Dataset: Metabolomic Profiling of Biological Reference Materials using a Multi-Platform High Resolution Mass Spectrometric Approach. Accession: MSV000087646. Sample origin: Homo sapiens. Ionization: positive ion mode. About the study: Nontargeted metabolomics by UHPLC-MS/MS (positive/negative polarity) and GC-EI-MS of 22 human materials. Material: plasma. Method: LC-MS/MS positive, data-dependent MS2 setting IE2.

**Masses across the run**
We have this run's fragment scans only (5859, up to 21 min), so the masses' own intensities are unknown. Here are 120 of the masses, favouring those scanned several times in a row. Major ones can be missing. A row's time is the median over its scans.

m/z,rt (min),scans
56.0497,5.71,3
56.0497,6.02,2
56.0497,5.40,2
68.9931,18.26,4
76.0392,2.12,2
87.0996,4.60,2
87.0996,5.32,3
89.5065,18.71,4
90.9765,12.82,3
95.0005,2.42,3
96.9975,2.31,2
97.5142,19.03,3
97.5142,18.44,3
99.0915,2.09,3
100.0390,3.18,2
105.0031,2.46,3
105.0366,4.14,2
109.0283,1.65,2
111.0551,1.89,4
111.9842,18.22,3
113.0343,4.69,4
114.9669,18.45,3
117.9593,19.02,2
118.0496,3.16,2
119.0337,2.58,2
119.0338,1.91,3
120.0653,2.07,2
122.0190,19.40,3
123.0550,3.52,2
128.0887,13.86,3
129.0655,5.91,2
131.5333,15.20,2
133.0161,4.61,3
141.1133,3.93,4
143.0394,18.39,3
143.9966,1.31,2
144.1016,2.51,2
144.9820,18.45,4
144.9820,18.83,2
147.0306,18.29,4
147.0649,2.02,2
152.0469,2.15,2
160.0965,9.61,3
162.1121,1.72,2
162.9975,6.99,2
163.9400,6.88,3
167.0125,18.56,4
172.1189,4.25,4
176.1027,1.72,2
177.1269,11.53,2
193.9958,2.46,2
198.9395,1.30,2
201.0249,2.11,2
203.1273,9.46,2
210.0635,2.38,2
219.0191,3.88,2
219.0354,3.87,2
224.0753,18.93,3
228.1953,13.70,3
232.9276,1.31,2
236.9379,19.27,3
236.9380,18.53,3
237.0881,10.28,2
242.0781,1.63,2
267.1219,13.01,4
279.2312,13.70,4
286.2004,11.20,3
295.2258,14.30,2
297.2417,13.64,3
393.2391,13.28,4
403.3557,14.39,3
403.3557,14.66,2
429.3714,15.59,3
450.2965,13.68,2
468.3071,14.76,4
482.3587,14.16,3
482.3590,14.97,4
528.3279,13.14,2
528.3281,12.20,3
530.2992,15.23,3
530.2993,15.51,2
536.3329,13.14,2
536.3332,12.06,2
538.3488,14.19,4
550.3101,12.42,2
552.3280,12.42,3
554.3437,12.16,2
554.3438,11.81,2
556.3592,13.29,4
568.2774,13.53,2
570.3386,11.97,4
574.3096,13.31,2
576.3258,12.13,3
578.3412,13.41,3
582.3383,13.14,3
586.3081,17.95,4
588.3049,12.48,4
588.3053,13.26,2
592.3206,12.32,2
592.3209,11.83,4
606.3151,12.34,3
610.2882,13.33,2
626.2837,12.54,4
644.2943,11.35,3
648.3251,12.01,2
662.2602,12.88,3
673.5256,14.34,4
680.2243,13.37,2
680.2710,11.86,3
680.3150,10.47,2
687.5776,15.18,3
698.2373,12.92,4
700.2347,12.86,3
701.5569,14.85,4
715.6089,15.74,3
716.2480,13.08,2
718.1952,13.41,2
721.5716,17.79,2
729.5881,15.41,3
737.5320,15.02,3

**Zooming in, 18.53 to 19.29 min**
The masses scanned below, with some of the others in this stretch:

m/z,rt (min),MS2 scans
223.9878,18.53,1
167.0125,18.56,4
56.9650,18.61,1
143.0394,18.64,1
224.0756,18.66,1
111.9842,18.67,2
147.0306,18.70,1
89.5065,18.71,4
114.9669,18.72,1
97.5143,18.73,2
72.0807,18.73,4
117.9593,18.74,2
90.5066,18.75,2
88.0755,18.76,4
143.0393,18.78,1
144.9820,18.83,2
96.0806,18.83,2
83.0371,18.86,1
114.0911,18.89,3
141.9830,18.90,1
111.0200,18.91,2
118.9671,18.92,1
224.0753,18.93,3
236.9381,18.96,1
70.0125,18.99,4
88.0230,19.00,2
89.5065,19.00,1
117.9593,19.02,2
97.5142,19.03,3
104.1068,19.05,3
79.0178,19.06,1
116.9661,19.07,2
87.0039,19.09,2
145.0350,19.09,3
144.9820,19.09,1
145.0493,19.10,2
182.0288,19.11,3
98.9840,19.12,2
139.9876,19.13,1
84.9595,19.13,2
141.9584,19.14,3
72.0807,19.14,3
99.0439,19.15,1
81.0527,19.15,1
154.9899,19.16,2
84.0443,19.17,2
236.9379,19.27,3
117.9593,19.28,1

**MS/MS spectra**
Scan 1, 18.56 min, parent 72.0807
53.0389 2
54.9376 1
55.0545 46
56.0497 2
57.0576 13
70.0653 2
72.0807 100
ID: Composition C4H10N+; not identified further.
Fragment ions:
55.0545 C4H7+ (loss of NH3)
72.0807 precursor

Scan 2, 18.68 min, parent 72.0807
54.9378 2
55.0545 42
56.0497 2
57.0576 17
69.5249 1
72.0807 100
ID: Ion C4H10N+, likely [M+H]+ of C4H9N; structure open.
Fragment ions:
55.0545 C4H7+ (loss of NH3)
72.0807 precursor
Chance of each structure:
Pyrrolidine, C1CCNC1 as [M+H]+ (24%)
1-amino-2-methylpropan-2-ol, CC(C)(O)CN as [M+H-H2O]+ (5%)
something else (71%)

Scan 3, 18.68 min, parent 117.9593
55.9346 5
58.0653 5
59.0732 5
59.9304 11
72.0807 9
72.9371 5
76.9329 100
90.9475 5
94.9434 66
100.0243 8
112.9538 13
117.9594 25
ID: Reads as inorganic or metal-containing ion.

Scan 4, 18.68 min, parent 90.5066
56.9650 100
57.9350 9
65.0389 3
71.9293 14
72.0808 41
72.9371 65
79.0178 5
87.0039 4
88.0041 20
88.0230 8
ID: No confident match or formula.

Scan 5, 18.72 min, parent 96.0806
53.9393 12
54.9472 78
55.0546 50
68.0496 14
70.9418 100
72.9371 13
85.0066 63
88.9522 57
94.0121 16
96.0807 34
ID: Best ion formula, uncertain: C6H10N+. Some main peaks are unassigned, so the spectrum may be mixed.

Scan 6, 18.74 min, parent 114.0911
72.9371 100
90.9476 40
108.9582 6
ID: Best ion formula, uncertain: C6H12NO+. Some main peaks are unassigned, so the spectrum may be mixed.

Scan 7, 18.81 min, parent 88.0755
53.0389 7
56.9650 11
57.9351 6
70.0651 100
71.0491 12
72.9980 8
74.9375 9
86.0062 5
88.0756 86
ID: Best ion formula, uncertain: C4H10NO+. May be an in-source fragment.
Fragment ions:
53.0389 C4H5+ (loss of H2O + NH3)
70.0651 C4H8N+ (loss of H2O)
71.0491 C4H7O+ (loss of NH3)
88.0756 precursor

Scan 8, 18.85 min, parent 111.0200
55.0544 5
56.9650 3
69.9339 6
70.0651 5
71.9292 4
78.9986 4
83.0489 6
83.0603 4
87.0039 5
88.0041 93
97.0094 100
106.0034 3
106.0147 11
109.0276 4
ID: Unassigned.

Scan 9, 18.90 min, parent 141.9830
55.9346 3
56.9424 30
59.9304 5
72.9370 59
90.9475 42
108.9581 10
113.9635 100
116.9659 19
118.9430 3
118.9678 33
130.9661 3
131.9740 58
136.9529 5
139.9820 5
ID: Reads as inorganic or metal-containing ion.

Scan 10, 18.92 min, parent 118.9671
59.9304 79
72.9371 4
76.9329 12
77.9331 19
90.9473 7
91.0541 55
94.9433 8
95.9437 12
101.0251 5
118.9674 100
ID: Reads as inorganic or metal-containing ion.

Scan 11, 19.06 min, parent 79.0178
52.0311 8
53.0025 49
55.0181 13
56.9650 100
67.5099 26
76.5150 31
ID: Composition C5H3O+; not identified further. May be an in-source fragment. Some main peaks are unassigned, so the spectrum may be mixed.

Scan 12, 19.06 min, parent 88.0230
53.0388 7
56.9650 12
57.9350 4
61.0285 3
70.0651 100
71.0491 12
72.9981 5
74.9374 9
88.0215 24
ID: Unknown.

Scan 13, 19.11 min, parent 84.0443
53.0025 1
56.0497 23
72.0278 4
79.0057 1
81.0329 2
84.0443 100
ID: Ion C4H6NO+, likely [M+H]+ of C4H5NO; structure open.
Fragment ions:
56.0497 C3H6N+ (loss of CO)
84.0443 precursor

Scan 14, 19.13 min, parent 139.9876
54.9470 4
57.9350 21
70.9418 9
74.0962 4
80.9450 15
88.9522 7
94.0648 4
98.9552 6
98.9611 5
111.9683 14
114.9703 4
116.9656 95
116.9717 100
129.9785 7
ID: Reads as inorganic or metal-containing ion.

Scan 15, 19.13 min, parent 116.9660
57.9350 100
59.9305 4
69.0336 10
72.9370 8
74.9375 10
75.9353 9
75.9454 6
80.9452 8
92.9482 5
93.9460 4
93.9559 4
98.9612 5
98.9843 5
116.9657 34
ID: Reads as inorganic or metal-containing ion.

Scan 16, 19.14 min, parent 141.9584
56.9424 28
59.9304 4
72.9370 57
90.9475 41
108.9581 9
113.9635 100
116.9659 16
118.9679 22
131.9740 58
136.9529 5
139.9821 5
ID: Reads as inorganic or metal-containing ion.

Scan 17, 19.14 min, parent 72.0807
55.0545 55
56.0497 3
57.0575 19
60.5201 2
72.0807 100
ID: Ion C4H10N+, likely [M+H]+ of C4H9N; structure open.
Fragment ions:
55.0545 C4H7+ (loss of NH3)
56.0497 C3H6N+ (loss of CH4)
72.0807 precursor
Chance of each structure:
Pyrrolidine, C1CCNC1 as [M+H]+ (12%)
1-amino-2-methylpropan-2-ol, CC(C)(O)CN as [M+H-H2O]+ (5%)
something else (83%)

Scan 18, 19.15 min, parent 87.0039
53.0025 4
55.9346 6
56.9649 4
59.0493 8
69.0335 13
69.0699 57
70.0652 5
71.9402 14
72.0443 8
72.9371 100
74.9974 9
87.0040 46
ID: Unknown.

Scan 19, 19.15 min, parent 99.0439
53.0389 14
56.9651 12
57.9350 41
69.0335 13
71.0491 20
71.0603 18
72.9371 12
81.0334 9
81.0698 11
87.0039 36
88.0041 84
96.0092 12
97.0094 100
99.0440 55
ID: Best ion formula, uncertain: C5H7O2+.

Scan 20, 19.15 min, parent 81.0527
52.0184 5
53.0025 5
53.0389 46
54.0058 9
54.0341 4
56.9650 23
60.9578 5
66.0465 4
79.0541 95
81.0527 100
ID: Unassigned.

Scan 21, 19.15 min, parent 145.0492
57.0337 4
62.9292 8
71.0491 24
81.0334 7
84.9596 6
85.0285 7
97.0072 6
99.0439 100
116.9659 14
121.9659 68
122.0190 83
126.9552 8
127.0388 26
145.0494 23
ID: Composition C6H9O4+; not identified further.

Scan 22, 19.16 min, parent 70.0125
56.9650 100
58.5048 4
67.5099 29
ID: Reads as inorganic or metal-containing ion. This scan alone may not settle the call.

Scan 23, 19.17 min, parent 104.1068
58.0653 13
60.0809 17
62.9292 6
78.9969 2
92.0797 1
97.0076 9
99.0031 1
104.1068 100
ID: [M]+ of C5H14NO; a weak lead is Choline, C[N+](C)(C)CCO or something close to it. Class: Organonitrogen compounds.
Fragment ions:
58.0653 C3H8N+ (loss of C2H6O)
60.0809 C3H10N+ (loss of C2H4O)
104.1068 precursor
Chance of each structure for C5H14NO [M]+:
Choline, C[N+](C)(C)CCO (46%)
something else (54%)

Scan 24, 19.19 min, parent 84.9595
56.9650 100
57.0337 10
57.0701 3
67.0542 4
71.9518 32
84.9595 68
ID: Reads as inorganic or metal-containing ion. This scan alone may not settle the call.

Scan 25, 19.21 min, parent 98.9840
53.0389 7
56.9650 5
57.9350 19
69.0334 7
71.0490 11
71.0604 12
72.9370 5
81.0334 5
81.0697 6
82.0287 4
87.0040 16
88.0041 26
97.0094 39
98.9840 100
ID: Not annotated.

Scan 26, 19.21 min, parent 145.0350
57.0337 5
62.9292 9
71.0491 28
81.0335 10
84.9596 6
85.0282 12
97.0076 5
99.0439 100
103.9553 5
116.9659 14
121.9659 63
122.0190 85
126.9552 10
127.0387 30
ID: Low-mass fragments fit 99.0439 C5H7O2+, 85.0282 C4H5O2+, 71.0491 C4H7O+.

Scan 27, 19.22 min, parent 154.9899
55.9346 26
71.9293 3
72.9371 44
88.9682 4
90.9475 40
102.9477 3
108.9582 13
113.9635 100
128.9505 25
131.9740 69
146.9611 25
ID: Reads as inorganic or metal-containing ion.

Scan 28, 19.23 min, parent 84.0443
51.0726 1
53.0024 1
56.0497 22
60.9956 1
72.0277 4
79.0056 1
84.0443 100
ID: Ion C4H6NO+, likely [M+H]+ of C4H5NO; structure open.
Fragment ions:
53.0024 C3HO+ (loss of CH5N)
56.0497 C3H6N+ (loss of CO)
84.0443 precursor

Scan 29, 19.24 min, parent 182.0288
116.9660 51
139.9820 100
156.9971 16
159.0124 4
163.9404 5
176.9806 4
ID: Reads as inorganic or metal-containing ion.

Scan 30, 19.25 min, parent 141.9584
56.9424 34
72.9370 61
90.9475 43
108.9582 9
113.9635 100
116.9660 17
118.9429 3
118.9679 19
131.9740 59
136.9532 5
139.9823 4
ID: Reads as inorganic or metal-containing ion.

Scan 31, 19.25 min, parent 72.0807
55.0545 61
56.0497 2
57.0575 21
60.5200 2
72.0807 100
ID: Ion C4H10N+, likely [M+H]+ of C4H9N; structure open.
Fragment ions:
55.0545 C4H7+ (loss of NH3)
72.0807 precursor
Chance of each structure:
Pyrrolidine, C1CCNC1 as [M+H]+ (25%)
1-amino-2-methylpropan-2-ol, CC(C)(O)CN as [M+H-H2O]+ (5%)
something else (70%)

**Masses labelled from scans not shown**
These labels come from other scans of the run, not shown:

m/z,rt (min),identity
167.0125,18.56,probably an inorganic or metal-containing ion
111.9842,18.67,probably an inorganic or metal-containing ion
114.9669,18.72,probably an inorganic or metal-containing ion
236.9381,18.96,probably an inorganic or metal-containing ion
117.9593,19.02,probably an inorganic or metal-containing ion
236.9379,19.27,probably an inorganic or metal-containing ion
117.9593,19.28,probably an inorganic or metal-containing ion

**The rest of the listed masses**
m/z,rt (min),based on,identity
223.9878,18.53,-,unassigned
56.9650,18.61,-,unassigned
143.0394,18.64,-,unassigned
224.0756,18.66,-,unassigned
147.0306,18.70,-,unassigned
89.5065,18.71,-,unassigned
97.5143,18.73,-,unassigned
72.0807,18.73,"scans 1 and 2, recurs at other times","probably C4H9N [M+H]+ (perhaps background, or a peak's tail)"
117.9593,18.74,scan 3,probably an inorganic or metal-containing ion
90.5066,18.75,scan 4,unassigned
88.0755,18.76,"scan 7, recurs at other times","tentatively C4H10NO+ (perhaps background, or a peak's tail)"
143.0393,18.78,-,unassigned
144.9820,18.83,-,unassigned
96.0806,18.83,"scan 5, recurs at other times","tentatively C6H10N+ (the spectrum may be mixed) (perhaps background, or a peak's tail)"
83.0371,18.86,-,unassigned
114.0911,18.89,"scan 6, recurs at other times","tentatively C6H12NO+ (the spectrum may be mixed) (perhaps background, or a peak's tail)"
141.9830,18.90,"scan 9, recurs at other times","probably an inorganic or metal-containing ion (perhaps background, or a peak's tail)"
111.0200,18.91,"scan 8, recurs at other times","unassigned (perhaps background, or a peak's tail)"
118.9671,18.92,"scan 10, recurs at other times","probably an inorganic or metal-containing ion (perhaps background, or a peak's tail)"
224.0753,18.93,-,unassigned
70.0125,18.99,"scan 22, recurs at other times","probably an inorganic or metal-containing ion (perhaps background, or a peak's tail)"
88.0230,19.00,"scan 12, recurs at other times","unassigned (perhaps background, or a peak's tail)"
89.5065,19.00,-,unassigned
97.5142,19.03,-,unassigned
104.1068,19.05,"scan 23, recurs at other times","tentatively Choline or an isomer, C5H14NO [M]+ (perhaps background, or a peak's tail)"
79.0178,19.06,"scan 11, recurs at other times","probably C5H3O+ (the spectrum may be mixed) (perhaps background, or a peak's tail)"
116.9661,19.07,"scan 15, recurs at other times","probably an inorganic or metal-containing ion (perhaps background, or a peak's tail)"
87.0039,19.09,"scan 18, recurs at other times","unassigned (perhaps background, or a peak's tail)"
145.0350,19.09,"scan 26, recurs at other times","unassigned (perhaps background, or a peak's tail)"
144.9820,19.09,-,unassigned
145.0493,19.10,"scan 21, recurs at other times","probably C6H9O4+ (perhaps background, or a peak's tail)"
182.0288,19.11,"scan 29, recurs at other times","probably an inorganic or metal-containing ion (perhaps background, or a peak's tail)"
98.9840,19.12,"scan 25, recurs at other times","unassigned (perhaps background, or a peak's tail)"
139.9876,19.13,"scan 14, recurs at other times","probably an inorganic or metal-containing ion (perhaps background, or a peak's tail)"
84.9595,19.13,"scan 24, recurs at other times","probably an inorganic or metal-containing ion (perhaps background, or a peak's tail)"
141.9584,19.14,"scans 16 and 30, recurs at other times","probably an inorganic or metal-containing ion (perhaps background, or a peak's tail)"
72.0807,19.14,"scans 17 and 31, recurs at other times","probably C4H9N [M+H]+ (perhaps background, or a peak's tail)"
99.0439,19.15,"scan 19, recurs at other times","tentatively C5H7O2+ (perhaps background, or a peak's tail)"
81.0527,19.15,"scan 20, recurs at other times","unassigned (perhaps background, or a peak's tail)"
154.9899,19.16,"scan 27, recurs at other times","probably an inorganic or metal-containing ion (perhaps background, or a peak's tail)"
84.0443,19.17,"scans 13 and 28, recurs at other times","probably C4H5NO [M+H]+ (perhaps background, or a peak's tail)"